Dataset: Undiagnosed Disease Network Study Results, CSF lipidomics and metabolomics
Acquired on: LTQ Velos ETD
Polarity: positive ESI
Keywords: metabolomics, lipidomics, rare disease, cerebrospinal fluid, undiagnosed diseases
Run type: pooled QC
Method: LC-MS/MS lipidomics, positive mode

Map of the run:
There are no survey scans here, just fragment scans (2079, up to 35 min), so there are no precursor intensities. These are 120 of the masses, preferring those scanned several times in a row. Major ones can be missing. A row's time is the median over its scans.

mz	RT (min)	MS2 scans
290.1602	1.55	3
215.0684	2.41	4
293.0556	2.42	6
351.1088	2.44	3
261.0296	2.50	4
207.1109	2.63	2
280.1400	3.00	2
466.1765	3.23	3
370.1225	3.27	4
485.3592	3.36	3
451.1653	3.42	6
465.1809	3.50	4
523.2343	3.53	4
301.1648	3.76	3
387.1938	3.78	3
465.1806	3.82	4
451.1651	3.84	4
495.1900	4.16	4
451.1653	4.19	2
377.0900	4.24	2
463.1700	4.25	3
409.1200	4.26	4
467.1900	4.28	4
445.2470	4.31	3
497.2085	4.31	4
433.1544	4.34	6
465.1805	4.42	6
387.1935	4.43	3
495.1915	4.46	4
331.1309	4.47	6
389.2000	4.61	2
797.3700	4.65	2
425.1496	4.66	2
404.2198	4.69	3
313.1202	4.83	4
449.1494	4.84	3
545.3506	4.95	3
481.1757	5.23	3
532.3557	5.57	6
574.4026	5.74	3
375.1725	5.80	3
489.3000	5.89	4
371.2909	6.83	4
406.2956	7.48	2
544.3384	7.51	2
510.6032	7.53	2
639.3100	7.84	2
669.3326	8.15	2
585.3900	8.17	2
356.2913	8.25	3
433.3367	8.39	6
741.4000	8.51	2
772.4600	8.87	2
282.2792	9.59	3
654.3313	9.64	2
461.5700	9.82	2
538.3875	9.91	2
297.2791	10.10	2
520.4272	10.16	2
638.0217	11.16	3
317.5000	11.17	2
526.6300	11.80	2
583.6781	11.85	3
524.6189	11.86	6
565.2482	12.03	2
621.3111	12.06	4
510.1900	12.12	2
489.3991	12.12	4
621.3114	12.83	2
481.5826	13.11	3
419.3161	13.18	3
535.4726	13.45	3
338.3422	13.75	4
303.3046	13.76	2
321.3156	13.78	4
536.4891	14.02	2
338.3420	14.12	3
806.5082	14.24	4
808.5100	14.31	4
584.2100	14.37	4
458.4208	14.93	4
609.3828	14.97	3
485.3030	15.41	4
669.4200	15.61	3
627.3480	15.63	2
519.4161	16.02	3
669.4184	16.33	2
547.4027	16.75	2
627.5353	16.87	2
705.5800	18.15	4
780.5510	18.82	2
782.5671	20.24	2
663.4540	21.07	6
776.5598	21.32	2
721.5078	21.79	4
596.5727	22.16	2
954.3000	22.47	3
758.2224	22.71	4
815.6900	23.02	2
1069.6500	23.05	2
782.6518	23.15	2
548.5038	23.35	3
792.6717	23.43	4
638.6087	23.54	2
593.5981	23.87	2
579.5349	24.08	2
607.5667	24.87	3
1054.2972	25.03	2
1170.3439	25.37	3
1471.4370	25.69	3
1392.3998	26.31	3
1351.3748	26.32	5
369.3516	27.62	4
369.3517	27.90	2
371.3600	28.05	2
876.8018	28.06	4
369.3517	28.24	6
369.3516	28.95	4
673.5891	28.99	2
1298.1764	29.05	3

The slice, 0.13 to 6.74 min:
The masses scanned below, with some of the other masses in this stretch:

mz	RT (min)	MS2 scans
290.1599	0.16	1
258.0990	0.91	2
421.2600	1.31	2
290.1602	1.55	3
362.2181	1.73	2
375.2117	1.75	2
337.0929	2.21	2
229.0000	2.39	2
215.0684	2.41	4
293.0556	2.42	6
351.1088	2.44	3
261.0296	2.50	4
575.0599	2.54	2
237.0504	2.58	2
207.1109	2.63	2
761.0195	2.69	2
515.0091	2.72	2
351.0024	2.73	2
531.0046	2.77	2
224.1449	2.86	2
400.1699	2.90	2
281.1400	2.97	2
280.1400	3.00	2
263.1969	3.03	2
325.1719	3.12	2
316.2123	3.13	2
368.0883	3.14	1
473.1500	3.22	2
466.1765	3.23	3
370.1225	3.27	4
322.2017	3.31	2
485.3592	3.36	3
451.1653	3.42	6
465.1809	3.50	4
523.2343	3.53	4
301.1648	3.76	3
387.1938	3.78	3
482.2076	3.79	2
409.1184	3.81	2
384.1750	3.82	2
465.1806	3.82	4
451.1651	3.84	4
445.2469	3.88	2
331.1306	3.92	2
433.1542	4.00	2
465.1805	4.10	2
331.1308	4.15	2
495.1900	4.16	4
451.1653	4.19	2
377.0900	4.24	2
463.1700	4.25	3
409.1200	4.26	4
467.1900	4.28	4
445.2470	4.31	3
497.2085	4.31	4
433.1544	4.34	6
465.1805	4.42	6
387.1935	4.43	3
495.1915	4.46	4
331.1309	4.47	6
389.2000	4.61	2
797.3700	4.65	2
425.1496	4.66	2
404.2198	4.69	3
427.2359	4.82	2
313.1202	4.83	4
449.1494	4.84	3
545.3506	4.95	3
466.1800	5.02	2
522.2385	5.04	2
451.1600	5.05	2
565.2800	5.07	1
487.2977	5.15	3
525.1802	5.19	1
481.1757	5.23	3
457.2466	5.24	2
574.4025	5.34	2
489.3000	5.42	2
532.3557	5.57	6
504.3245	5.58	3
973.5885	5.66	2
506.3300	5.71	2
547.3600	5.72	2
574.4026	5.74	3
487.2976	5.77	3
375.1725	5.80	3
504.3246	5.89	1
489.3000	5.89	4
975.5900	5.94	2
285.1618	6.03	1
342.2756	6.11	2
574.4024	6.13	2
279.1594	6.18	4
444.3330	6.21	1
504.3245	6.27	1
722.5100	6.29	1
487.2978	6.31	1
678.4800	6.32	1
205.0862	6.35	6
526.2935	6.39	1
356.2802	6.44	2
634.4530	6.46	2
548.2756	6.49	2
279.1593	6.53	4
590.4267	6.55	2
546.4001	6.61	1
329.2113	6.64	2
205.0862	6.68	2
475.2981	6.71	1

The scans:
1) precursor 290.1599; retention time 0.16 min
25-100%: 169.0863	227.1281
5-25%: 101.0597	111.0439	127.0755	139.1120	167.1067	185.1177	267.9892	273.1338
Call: The ion is C13H24NO6+. (p = 0.99).
Annotated peaks: 101.0597 C5H9O2+ | 111.0439 C6H7O2+ | 127.0755 C7H11O2+ | 139.1120 C9H15O+ | 167.1067 C10H15O2+ | 169.0863 C9H13O3+ | 185.1177 C10H17O3+ | 227.1281 C12H19O4+ (loss of CH5NO2) | 273.1338 C13H21O6+ (loss of NH3)

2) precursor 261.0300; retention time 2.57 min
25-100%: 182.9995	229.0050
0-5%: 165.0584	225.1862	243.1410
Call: Reads as metal adduct ion. A better scan would help confirm this. (p = 0.71)

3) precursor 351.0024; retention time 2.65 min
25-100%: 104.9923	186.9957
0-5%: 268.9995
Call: Likely salt cluster ion: C8H12O8Na5+. (p = 0.97)

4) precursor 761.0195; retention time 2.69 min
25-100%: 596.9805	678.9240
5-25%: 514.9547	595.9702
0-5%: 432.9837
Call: Likely salt cluster ion: C18H27O18Na10+. A better scan would help confirm this. (p = 0.84)

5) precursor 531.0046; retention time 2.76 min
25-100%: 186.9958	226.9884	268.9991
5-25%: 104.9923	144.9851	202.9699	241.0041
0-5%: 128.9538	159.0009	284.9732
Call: Reads as inorganic or metal-containing ion. A better scan would help confirm this. (p = 0.78)

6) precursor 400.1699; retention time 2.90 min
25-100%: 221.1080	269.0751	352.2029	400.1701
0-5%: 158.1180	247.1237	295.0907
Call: [M+H]+ of Quetiapine Sulfoxide (C21H25N3O3S); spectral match. O=S1c2ccccc2N=C(N2CCN(CCOCCO)CC2)c2ccccc21.
Annotated peaks: 158.1180 C8H16NO2+ | 221.1080 C15H13N2+ | 247.1237 C17H15N2+ | 269.0751 C15H13N2OS+ | 295.0907 C17H15N2OS+ | 352.2029 C21H26N3O2+ (loss of OS) | 400.1701 C21H26N3O3S+ (precursor)

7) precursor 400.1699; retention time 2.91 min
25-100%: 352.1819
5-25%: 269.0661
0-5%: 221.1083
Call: The ion is C21H26N3O3S+. A better scan would help confirm this.

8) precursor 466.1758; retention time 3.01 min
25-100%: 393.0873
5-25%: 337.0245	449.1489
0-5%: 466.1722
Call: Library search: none. Ranked ion formulas (unconfirmed): C28H24N3O4+ 0.57. If C28H24N3O4+: fragments: 449.1489 C28H21N2O4+, 393.0873 C24H13N2O4+.

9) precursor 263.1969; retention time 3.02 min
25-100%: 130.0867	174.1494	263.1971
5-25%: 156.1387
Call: Likely formula C12H26N2O4 ([M+H]+, ion C12H27N2O4+). (p = 0.98).
Annotated peaks: 130.0867 C6H12NO2+ | 156.1387 C9H18NO+ | 174.1494 C9H20NO2+ (loss of C3H7NO2) | 263.1971 C12H27N2O4+ (precursor)

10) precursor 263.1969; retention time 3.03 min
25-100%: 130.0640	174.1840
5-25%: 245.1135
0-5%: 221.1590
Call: The ion is C12H27N2O4+. A better scan would help confirm this.

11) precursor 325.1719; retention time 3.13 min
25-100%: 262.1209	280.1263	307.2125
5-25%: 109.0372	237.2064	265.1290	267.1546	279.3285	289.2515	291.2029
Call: The ion is C20H22FN2O+. A better scan would help confirm this.

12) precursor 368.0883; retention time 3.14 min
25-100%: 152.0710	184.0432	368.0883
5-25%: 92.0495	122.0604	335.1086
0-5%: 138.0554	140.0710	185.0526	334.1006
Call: Neutral formula C16H15F2N3O3S ([M+H]+); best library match Pantoprazole sulfide, SMILES COc1ccnc(CSc2nc3cc(OC(F)F)ccc3[nH]2)c1OC.
Annotated peaks: 92.0495 C6H6N+ | 122.0604 C7H8NO+ | 152.0710 C8H10NO2+ from *Cc1nccc(OC)c1OC | 184.0432 C8H10NO2S+ from *SCc1nccc(OC)c1OC | 185.0526 C8H7F2N2O+ from *c1nc2cc(OC(F)F)ccc2[nH]1 | 334.1006 C16H14F2N3O3+ (loss of H2S) | 335.1086 C16H15F2N3O3+• | 368.0883 C16H16F2N3O3S+ (precursor)

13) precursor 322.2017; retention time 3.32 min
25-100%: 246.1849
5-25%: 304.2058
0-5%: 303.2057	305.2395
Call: The ion is C18H28NO4+. (p = 0.92).
Annotated peaks: 246.1849 C16H24NO+ (loss of C2H4O3)

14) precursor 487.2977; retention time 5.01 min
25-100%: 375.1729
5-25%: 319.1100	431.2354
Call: [M+H]+ of C29H43O4P; best candidate, uncertain: CC(C)(C)c1cc2c(c(C(C)(C)C)c1)OP(=O)(O)Oc1c(cc(C(C)(C)C)cc1C(C)(C)C)C2. (p = 0.54).
Candidates for C29H43O4P [M+H]+, with the chance of each: CC(C)(C)c1cc2c(c(C(C)(C)C)c1)OP(=O)(O)Oc1c(cc(C(C)(C)C)cc1C(C)(C)C)C2 (54%) | CC(C)(C)c1ccc2c(C(C)(C)C)c1Cc1c(C(C)(C)C)ccc(c1C(C)(C)C)OP(=O)(O)O2 (4%) | COP1(=O)Oc2c(cc(C(C)(C)C)cc2C(C)(C)C)-c2cc(C(C)(C)C)cc(C(C)(C)C)c2O1 (4%) | CC(C)(C)c1cc2c(c(C(C)(C)C)c1)Cc1c(cc(C(C)(C)C)cc1C(C)(C)C)OP(=O)(O)O2 (4%) | other (34%)
Annotated peaks: 319.1100 C17H20O4P+ | 375.1729 C21H28O4P+ | 431.2354 C25H36O4P+ (loss of C4H8)

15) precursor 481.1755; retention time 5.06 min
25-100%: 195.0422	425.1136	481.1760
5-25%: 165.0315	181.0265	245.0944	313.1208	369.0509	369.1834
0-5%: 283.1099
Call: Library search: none. Ranked ion formulas (unconfirmed): C20H35O9P2+ 0.44; C25H31NaO6P+ 0.21. Mass differences fit C4H8 to 425.1136.

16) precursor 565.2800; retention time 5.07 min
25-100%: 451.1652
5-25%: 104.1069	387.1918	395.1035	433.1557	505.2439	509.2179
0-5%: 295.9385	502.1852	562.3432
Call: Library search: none. Formula: undetermined. Mass differences fit C4H8 to 509.2179. Low-mass fragments fit 104.1069 C5H14NO+.

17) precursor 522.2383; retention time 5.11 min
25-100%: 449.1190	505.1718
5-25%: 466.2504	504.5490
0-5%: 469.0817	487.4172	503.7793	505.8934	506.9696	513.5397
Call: Best ion formula, uncertain: C32H32N3O4+. A better scan would help confirm this. Much of the strong signal is not assigned to this ion.

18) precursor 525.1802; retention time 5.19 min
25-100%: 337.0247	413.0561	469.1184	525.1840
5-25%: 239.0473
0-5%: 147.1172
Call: Best ion formula, uncertain: C25H35O8P2+. (p = 0.67).
Candidates for C25H34O8P2 [M+H]+, with the chance of each: CC(C)(C)c1ccc(OP2(=O)OCC3(COP(=O)(Oc4ccccc4)OC3)CO2)c(C(C)(C)C)c1 (in silico) (13%) | other (87%)
Annotated peaks: 147.1172 C11H15+ | 239.0473 C11H12O4P+ | 337.0247 C11H15O8P2+ | 413.0561 C17H19O8P2+ | 469.1184 C21H27O8P2+ (loss of C4H8) | 525.1840 C25H35O8P2+ (precursor)

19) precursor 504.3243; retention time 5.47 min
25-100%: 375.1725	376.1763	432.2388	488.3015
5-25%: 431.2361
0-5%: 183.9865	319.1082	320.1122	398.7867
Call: Best ion formula, uncertain: C29H47NO4P+. A better scan would help confirm this.

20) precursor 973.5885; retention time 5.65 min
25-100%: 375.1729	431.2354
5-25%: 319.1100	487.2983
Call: Best ion formula, uncertain: C58H87O8P2+. (p = 0.83).
Annotated peaks: 319.1100 C17H20O4P+ | 375.1729 C21H28O4P+ | 431.2354 C25H36O4P+ | 487.2983 C29H44O4P+

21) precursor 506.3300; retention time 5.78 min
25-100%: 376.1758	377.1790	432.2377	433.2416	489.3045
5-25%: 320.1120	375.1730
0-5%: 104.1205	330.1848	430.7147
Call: Best ion formula, uncertain: C29H47NO4P+. What was isolated is the M+2 isotope of that ion.

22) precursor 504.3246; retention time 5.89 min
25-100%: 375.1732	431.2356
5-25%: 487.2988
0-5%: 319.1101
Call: Best ion formula, uncertain: C29H47NO4P+. (p = 0.59).
Candidates for C29H43O4P [M+NH4]+, with the chance of each: CC(C)(C)c1cc2c(c(C(C)(C)C)c1)OP(=O)(O)Oc1c(cc(C(C)(C)C)cc1C(C)(C)C)C2 (47%) | other (53%)
Annotated peaks: 319.1101 C17H20O4P+ | 375.1732 C21H28O4P+ | 431.2356 C25H36O4P+ (loss of C4H11N) | 487.2988 C29H44O4P+ (loss of NH3)

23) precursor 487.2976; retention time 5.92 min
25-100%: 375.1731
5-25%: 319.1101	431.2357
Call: [M+H]+ of C29H43O4P; best candidate, uncertain: CC(C)(C)c1cc2c(c(C(C)(C)C)c1)OP(=O)(O)Oc1c(cc(C(C)(C)C)cc1C(C)(C)C)C2. (p = 0.53). Class: Organic phosphoric acids and derivatives.
Candidates for C29H43O4P [M+H]+, with the chance of each: CC(C)(C)c1cc2c(c(C(C)(C)C)c1)OP(=O)(O)Oc1c(cc(C(C)(C)C)cc1C(C)(C)C)C2 (53%) | CC(C)(C)c1ccc2c(C(C)(C)C)c1Cc1c(C(C)(C)C)ccc(c1C(C)(C)C)OP(=O)(O)O2 (4%) | COP1(=O)Oc2c(cc(C(C)(C)C)cc2C(C)(C)C)-c2cc(C(C)(C)C)cc(C(C)(C)C)c2O1 (4%) | CC(C)(C)c1cc2c(c(C(C)(C)C)c1)Cc1c(cc(C(C)(C)C)cc1C(C)(C)C)OP(=O)(O)O2 (4%) | other (35%)
Annotated peaks: 319.1101 C17H20O4P+ | 375.1731 C21H28O4P+ | 431.2357 C25H36O4P+ (loss of C4H8)

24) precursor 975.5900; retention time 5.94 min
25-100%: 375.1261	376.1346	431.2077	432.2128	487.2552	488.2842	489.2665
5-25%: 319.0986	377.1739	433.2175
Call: Best ion formula, uncertain: C58H87O8P2+. What was isolated is the M+2 isotope of that ion. (p = 0.56)

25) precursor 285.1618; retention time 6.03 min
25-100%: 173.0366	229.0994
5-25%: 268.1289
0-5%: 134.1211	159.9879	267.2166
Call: Likely formula C15H25O3P ([M+H]+, ion C15H26O3P+). (p = 0.74).
Candidates for C15H25O3P [M+H]+, with the chance of each: dibutoxyphosphorylmethylbenzene, CCCCOP(=O)(Cc1ccccc1)OCCCC (13%) | other (87%)
Annotated peaks: 173.0366 C7H10O3P+ | 229.0994 C11H18O3P+ (loss of C4H8)

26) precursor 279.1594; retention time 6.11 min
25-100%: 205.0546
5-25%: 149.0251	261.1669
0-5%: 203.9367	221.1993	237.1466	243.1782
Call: The ion is C16H23O4+. A better scan would help confirm this. Much of the strong signal is not assigned to this ion.

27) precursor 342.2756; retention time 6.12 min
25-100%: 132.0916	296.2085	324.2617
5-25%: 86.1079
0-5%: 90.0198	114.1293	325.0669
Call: The ion is C18H36N3O3+. A better scan would help confirm this.

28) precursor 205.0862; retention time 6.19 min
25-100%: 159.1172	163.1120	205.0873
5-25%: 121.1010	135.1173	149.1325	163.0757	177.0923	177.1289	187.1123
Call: Best ion formula, uncertain: C12H13O3+. A better scan would help confirm this.

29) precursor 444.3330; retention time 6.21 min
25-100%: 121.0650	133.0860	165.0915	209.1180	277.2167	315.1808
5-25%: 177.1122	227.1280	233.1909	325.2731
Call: [M+NH4]+ of C24H42O6; best candidate, uncertain: CC(C)(C)CC(C)(C)c1ccc(OCCOCCOCCOCCOCCO)cc1. (p = 0.70).
Candidates for C24H42O6 [M+NH4]+, with the chance of each: CC(C)(C)CC(C)(C)c1ccc(OCCOCCOCCOCCOCCO)cc1 (70%) | CCCCCC(C)(C)c1ccc(OCCOCCOCCOCCOCCO)cc1 (4%) | other (26%)
Annotated peaks: 121.0650 C8H9O+ | 165.0915 C10H13O2+ | 209.1180 C12H17O3+ | 227.1280 C12H19O4+ | 233.1909 C16H25O+ | 315.1808 C16H27O6+ | 325.2731 C20H37O3+

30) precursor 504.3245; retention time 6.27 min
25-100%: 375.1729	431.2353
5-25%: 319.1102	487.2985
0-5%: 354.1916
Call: Best ion formula, uncertain: C29H47NO4P+. (p = 0.59).
Candidates for C29H43O4P [M+NH4]+, with the chance of each: CC(C)(C)c1cc2c(c(C(C)(C)C)c1)OP(=O)(O)Oc1c(cc(C(C)(C)C)cc1C(C)(C)C)C2 (47%) | other (53%)
Annotated peaks: 319.1102 C17H20O4P+ | 375.1729 C21H28O4P+ | 431.2353 C25H36O4P+ (loss of C4H11N) | 487.2985 C29H44O4P+ (loss of NH3)

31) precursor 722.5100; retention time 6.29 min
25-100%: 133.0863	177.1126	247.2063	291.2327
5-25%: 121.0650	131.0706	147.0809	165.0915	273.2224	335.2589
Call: Tentatively CCCCCCCCCc1ccc(OCCOCCOCCOCCOCCOCCOCCOCCOCCOCCOCCO)cc1 or a related isomer (C37H68O12, [M+NH4]+). (p = 0.53).
Candidates for C37H68O12 [M+NH4]+, with the chance of each: CCCCCCCCCc1ccc(OCCOCCOCCOCCOCCOCCOCCOCCOCCOCCOCCO)cc1 (39%) | CCCCCCC(C)(C)c1ccc(OCCOCCOCCOCCOCCOCCOCCOCCOCCOCCOCCO)cc1 (5%) | CCC(C)CCC(CC)c1ccc(OCCOCCOCCOCCOCCOCCOCCOCCOCCOCCOCCO)cc1 (5%) | CCCCCC(C)(CC)c1ccc(OCCOCCOCCOCCOCCOCCOCCOCCOCCOCCOCCO)cc1 (4%) | other (47%)
Annotated peaks: 121.0650 C8H9O+ | 131.0706 C6H11O3+ | 133.0863 C6H13O3+ | 147.0809 C10H11O+ | 165.0915 C10H13O2+ | 177.1126 C8H17O4+ | 247.2063 C17H27O+ | 273.2224 C19H29O+ | 291.2327 C19H31O2+ | 335.2589 C21H35O3+

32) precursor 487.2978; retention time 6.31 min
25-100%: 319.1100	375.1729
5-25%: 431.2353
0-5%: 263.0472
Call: [M+H]+ of C29H43O4P; best candidate, uncertain: CC(C)(C)c1cc2c(c(C(C)(C)C)c1)OP(=O)(O)Oc1c(cc(C(C)(C)C)cc1C(C)(C)C)C2. (p = 0.54).
Candidates for C29H43O4P [M+H]+, with the chance of each: CC(C)(C)c1cc2c(c(C(C)(C)C)c1)OP(=O)(O)Oc1c(cc(C(C)(C)C)cc1C(C)(C)C)C2 (54%) | CC(C)(C)c1ccc2c(C(C)(C)C)c1Cc1c(C(C)(C)C)ccc(c1C(C)(C)C)OP(=O)(O)O2 (4%) | COP1(=O)Oc2c(cc(C(C)(C)C)cc2C(C)(C)C)-c2cc(C(C)(C)C)cc(C(C)(C)C)c2O1 (4%) | CC(C)(C)c1cc2c(c(C(C)(C)C)c1)Cc1c(cc(C(C)(C)C)cc1C(C)(C)C)OP(=O)(O)O2 (4%) | other (34%)
Annotated peaks: 319.1100 C17H20O4P+ | 375.1729 C21H28O4P+ | 431.2353 C25H36O4P+ (loss of C4H8)

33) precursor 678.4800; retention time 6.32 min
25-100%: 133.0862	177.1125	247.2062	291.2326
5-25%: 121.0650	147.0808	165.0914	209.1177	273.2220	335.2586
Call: Tentatively CCCCCCCCCc1ccc(OCCOCCOCCOCCOCCOCCOCCOCCOCCOCCO)cc1 or a related isomer (C35H64O11, [M+NH4]+). (p = 0.53).
Candidates for C35H64O11 [M+NH4]+, with the chance of each: CCCCCCCCCc1ccc(OCCOCCOCCOCCOCCOCCOCCOCCOCCOCCO)cc1 (34%) | CC(C)CC(C)CC(C)c1ccc(OCCOCCOCCOCCOCCOCCOCCOCCOCCOCCO)cc1 (6%) | CCC(C)CCC(CC)c1ccc(OCCOCCOCCOCCOCCOCCOCCOCCOCCOCCO)cc1 (6%) | CCCCCCC(C)(C)c1ccc(OCCOCCOCCOCCOCCOCCOCCOCCOCCOCCO)cc1 (4%) | CC(C)CCCCCCc1ccc(OCCOCCOCCOCCOCCOCCOCCOCCOCCOCCO)cc1 (3%) | other (47%)
Annotated peaks: 121.0650 C8H9O+ | 133.0862 C6H13O3+ | 147.0808 C10H11O+ | 165.0914 C10H13O2+ | 177.1125 C8H17O4+ | 209.1177 C12H17O3+ | 247.2062 C17H27O+ | 273.2220 C19H29O+ | 291.2326 C19H31O2+ | 335.2586 C21H35O3+

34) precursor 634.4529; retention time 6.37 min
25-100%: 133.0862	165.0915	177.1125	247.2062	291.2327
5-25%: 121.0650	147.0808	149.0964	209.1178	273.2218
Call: [M+NH4]+ of C33H60O10; best candidate, uncertain: Nonoxynol-9, CCCCCCCCCc1ccc(OCCOCCOCCOCCOCCOCCOCCOCCOCCO)cc1. (p = 0.52). Class: Phenol ethers.
Candidates for C33H60O10 [M+NH4]+, with the chance of each: Nonoxynol-9, CCCCCCCCCc1ccc(OCCOCCOCCOCCOCCOCCOCCOCCOCCO)cc1 (52%) | CCC(C)CCC(CC)c1ccc(OCCOCCOCCOCCOCCOCCOCCOCCOCCO)cc1 (7%) | CCC(C)CC(C)(CC)c1ccc(OCCOCCOCCOCCOCCOCCOCCOCCOCCO)cc1 (6%) | CCCCCCC(C)(C)c1ccc(OCCOCCOCCOCCOCCOCCOCCOCCOCCO)cc1 (5%) | other (30%)
Annotated peaks: 121.0650 C8H9O+ | 133.0862 C6H13O3+ | 147.0808 C10H11O+ | 149.0964 C10H13O+ | 165.0915 C10H13O2+ | 177.1125 C8H17O4+ | 209.1178 C12H17O3+ | 247.2062 C17H27O+ | 273.2218 C19H29O+ | 291.2327 C19H31O2+

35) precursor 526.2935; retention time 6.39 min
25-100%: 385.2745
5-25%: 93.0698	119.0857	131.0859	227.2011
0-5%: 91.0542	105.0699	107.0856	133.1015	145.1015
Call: Lipid: LPE 22:6 (C27H44NO7P, [M+H]+).
Annotated peaks: 91.0542 C7H7+ | 93.0698 C7H9+ | 105.0699 C8H9+ | 119.0857 C9H11+ | 131.0859 C10H11+ | 133.1015 C10H13+ | 145.1015 C11H13+ | 227.2011 C14H27O2+ | 385.2745 C25H37O3+

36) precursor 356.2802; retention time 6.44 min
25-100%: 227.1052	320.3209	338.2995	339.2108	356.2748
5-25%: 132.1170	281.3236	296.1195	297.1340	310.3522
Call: The ion is C20H38NO4+. A better scan would help confirm this. Much of the strong signal is not assigned to this ion.

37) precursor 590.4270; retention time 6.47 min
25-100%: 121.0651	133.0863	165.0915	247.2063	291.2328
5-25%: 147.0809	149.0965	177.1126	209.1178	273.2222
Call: Tentatively CCCCCCCCCc1ccc(OCCOCCOCCOCCOCCOCCOCCOCCO)cc1 or a related isomer (C31H56O9, [M+NH4]+). (p = 0.52).
Candidates for C31H56O9 [M+NH4]+, with the chance of each: CCCCCCCCCc1ccc(OCCOCCOCCOCCOCCOCCOCCOCCO)cc1 (32%) | CCCCCCC(C)(C)c1ccc(OCCOCCOCCOCCOCCOCCOCCOCCO)cc1 (6%) | CCC(C)CCC(CC)c1ccc(OCCOCCOCCOCCOCCOCCOCCOCCO)cc1 (4%) | CCCCC(CCCC)c1ccc(OCCOCCOCCOCCOCCOCCOCCOCCO)cc1 (4%) | CCCCCC(C)(CC)c1ccc(OCCOCCOCCOCCOCCOCCOCCOCCO)cc1 (3%) | other (51%)
Annotated peaks: 121.0651 C8H9O+ | 147.0809 C10H11O+ | 149.0965 C10H13O+ | 165.0915 C10H13O2+ | 209.1178 C12H17O3+ | 247.2063 C17H27O+ | 273.2222 C19H29O+ | 291.2328 C19H31O2+

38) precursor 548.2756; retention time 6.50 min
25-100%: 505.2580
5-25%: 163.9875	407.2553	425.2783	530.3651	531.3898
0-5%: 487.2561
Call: Tentatively the lipid LPE 22:6 (C27H44NO7P, [M+Na]+). A better scan would help confirm this. (p = 0.62).
Annotated peaks: 407.2553 C25H36NaO3+

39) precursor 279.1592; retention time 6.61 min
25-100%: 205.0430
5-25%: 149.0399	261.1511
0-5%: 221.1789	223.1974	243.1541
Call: The ion is C16H23O4+. A better scan would help confirm this. Much of the strong signal is not assigned to this ion.

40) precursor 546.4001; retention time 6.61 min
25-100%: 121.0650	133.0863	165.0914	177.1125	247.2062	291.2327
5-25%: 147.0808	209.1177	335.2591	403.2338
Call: Tentatively CCCCCCCCCc1ccc(OCCOCCOCCOCCOCCOCCOCCO)cc1 or a related isomer (C29H52O8, [M+NH4]+). (p = 0.51).
Candidates for C29H52O8 [M+NH4]+, with the chance of each: CCCCCCCCCc1ccc(OCCOCCOCCOCCOCCOCCOCCO)cc1 (21%) | CCCCCCC(C)(C)c1ccc(OCCOCCOCCOCCOCCOCCOCCO)cc1 (17%) | other (62%)
Annotated peaks: 121.0650 C8H9O+ | 147.0808 C10H11O+ | 165.0914 C10H13O2+ | 209.1177 C12H17O3+ | 247.2062 C17H27O+ | 291.2327 C19H31O2+ | 403.2338 C20H35O8+

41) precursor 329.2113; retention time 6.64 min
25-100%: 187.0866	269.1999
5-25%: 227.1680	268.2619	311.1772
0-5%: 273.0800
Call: The ion is C21H29O3+. A better scan would help confirm this. Much of the strong signal is not assigned to this ion.

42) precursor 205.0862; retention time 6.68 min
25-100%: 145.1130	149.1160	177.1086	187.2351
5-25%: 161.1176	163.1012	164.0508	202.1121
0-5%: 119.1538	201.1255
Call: Best ion formula, uncertain: C12H13O3+. A better scan would help confirm this. Much of the strong signal is not assigned to this ion.

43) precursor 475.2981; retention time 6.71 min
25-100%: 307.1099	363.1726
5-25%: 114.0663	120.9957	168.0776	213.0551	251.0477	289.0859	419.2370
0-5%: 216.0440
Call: Likely formula C28H43O4P ([M+H]+, ion C28H44O4P+). (p = 0.89).
Candidates for C28H43O4P [M+H]+, with the chance of each: bis(2,4-ditert-butylphenyl) hydrogen phosphate, CC(C)(C)c1ccc(OP(=O)(O)Oc2ccc(C(C)(C)C)cc2C(C)(C)C)c(C(C)(C)C)c1 (45%) | bis(3,5-ditert-butylphenyl) hydrogen phosphate, CC(C)(C)c1cc(OP(=O)(O)Oc2cc(C(C)(C)C)cc(C(C)(C)C)c2)cc(C(C)(C)C)c1 (7%) | bis(2,6-ditert-butylphenyl) hydrogen phosphate, CC(C)(C)c1cccc(C(C)(C)C)c1OP(=O)(O)Oc1c(C(C)(C)C)cccc1C(C)(C)C (6%) | bis(3,5-ditert-butyl-4-hydroxyphenyl)phosphinic acid, CC(C)(C)c1cc(P(=O)(O)c2cc(C(C)(C)C)c(O)c(C(C)(C)C)c2)cc(C(C)(C)C)c1O (4%) | other (38%)
Annotated peaks: 251.0477 C12H12O4P+ | 307.1099 C16H20O4P+ | 363.1726 C20H28O4P+ | 419.2370 C24H36O4P+ (loss of C4H8)

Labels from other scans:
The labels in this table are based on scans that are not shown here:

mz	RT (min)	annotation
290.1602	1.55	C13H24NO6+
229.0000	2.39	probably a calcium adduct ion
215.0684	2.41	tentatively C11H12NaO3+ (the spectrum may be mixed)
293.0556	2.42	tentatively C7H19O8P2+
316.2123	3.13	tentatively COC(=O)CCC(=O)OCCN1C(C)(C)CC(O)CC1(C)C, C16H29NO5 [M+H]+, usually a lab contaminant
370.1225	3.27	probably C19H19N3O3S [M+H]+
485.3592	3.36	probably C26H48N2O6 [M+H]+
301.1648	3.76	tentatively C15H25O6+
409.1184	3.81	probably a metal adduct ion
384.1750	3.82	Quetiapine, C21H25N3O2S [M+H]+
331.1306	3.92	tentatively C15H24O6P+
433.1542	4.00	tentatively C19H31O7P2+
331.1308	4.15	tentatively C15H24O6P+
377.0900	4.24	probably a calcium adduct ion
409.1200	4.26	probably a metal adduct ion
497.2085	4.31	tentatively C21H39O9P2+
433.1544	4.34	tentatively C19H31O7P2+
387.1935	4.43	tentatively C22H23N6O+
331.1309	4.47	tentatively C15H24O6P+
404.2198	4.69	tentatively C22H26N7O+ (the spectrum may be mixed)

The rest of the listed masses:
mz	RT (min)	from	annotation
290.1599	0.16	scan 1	C13H24NO6+
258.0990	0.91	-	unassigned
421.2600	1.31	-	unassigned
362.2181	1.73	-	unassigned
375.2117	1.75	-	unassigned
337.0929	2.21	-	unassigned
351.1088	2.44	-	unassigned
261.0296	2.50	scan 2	probably a metal adduct ion
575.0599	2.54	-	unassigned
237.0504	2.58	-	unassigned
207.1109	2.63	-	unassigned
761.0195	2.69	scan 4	probably a salt cluster ion
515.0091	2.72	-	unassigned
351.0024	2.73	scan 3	probably a salt cluster ion
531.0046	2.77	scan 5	probably an inorganic or metal-containing ion
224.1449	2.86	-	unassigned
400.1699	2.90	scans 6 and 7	putatively Quetiapine Sulfoxide, C21H25N3O3S [M+H]+
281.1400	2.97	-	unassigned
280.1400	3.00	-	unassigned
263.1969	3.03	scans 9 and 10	probably C12H26N2O4 [M+H]+
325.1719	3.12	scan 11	probably C20H22FN2O+
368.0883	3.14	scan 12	putatively Pantoprazole sulfide, C16H15F2N3O3S [M+H]+
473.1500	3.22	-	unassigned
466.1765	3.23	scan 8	unassigned
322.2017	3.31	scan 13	C18H28NO4+
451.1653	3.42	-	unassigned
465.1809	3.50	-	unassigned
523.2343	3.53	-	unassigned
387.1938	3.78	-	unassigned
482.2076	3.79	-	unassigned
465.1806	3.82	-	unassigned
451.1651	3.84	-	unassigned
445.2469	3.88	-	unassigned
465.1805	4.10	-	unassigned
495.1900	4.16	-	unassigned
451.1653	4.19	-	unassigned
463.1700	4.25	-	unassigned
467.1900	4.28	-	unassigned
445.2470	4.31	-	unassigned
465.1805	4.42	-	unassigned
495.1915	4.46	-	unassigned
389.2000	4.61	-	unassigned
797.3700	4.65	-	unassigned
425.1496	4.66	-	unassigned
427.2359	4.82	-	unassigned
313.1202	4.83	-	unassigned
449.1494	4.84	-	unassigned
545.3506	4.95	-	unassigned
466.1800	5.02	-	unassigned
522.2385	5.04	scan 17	tentatively C32H32N3O4+ (the spectrum may be mixed)
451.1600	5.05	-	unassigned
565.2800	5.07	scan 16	unassigned
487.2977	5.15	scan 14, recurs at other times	tentatively CC(C)(C)c1cc2c(c(C(C)(C)C)c1)OP(=O)(O)Oc1c(cc(C(C)(C)C)cc1C(C)(C)C)C2, C29H43O4P [M+H]+, usually a lab contaminant (perhaps background, or a peak's tail)
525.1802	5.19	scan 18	tentatively C25H35O8P2+
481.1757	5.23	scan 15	unassigned
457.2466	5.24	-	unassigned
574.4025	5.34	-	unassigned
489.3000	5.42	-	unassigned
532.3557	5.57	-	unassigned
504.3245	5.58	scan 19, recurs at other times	tentatively C29H47NO4P+ (perhaps background, or a peak's tail)
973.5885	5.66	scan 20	tentatively C58H87O8P2+
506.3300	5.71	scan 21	perhaps an isotope peak of C29H47NO4P+
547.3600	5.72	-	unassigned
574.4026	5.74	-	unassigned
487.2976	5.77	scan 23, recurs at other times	tentatively CC(C)(C)c1cc2c(c(C(C)(C)C)c1)OP(=O)(O)Oc1c(cc(C(C)(C)C)cc1C(C)(C)C)C2, C29H43O4P [M+H]+, usually a lab contaminant (perhaps background, or a peak's tail)
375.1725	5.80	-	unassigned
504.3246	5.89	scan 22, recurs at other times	tentatively C29H47NO4P+ (perhaps background, or a peak's tail)
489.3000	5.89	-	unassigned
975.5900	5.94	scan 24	perhaps an isotope peak of C58H87O8P2+
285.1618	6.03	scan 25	probably C15H25O3P [M+H]+
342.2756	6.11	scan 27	probably C18H36N3O3+
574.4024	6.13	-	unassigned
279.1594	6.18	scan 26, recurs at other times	probably C16H23O4+ (the spectrum may be mixed) (perhaps background, or a peak's tail)
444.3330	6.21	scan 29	tentatively CC(C)(C)CC(C)(C)c1ccc(OCCOCCOCCOCCOCCO)cc1, C24H42O6 [M+NH4]+, usually a lab contaminant
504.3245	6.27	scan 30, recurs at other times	tentatively C29H47NO4P+ (perhaps background, or a peak's tail)
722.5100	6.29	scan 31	tentatively CCCCCCCCCc1ccc(OCCOCCOCCOCCOCCOCCOCCOCCOCCOCCOCCO)cc1 or an isomer, C37H68O12 [M+NH4]+, usually a lab contaminant
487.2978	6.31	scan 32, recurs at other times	tentatively CC(C)(C)c1cc2c(c(C(C)(C)C)c1)OP(=O)(O)Oc1c(cc(C(C)(C)C)cc1C(C)(C)C)C2, C29H43O4P [M+H]+, usually a lab contaminant (perhaps background, or a peak's tail)
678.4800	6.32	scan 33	tentatively CCCCCCCCCc1ccc(OCCOCCOCCOCCOCCOCCOCCOCCOCCOCCO)cc1 or an isomer, C35H64O11 [M+NH4]+, usually a lab contaminant
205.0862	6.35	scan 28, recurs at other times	tentatively C12H13O3+ (perhaps background, or a peak's tail)
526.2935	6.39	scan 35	LPE 22:6, C27H44NO7P [M+H]+
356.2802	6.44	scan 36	probably C20H38NO4+ (the spectrum may be mixed)
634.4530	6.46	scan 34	tentatively Nonoxynol-9, C33H60O10 [M+NH4]+, usually a lab contaminant
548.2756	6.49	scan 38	tentatively LPE 22:6, C27H44NO7P [M+Na]+
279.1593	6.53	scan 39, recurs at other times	probably C16H23O4+ (the spectrum may be mixed) (perhaps background, or a peak's tail)
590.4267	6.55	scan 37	tentatively CCCCCCCCCc1ccc(OCCOCCOCCOCCOCCOCCOCCOCCO)cc1 or an isomer, C31H56O9 [M+NH4]+, usually a lab contaminant
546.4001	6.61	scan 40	tentatively CCCCCCCCCc1ccc(OCCOCCOCCOCCOCCOCCOCCO)cc1 or an isomer, C29H52O8 [M+NH4]+, usually a lab contaminant
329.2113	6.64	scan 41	probably C21H29O3+ (the spectrum may be mixed)
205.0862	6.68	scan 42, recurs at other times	tentatively C12H13O3+ (the spectrum may be mixed) (perhaps background, or a peak's tail)
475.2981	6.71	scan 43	probably C28H43O4P [M+H]+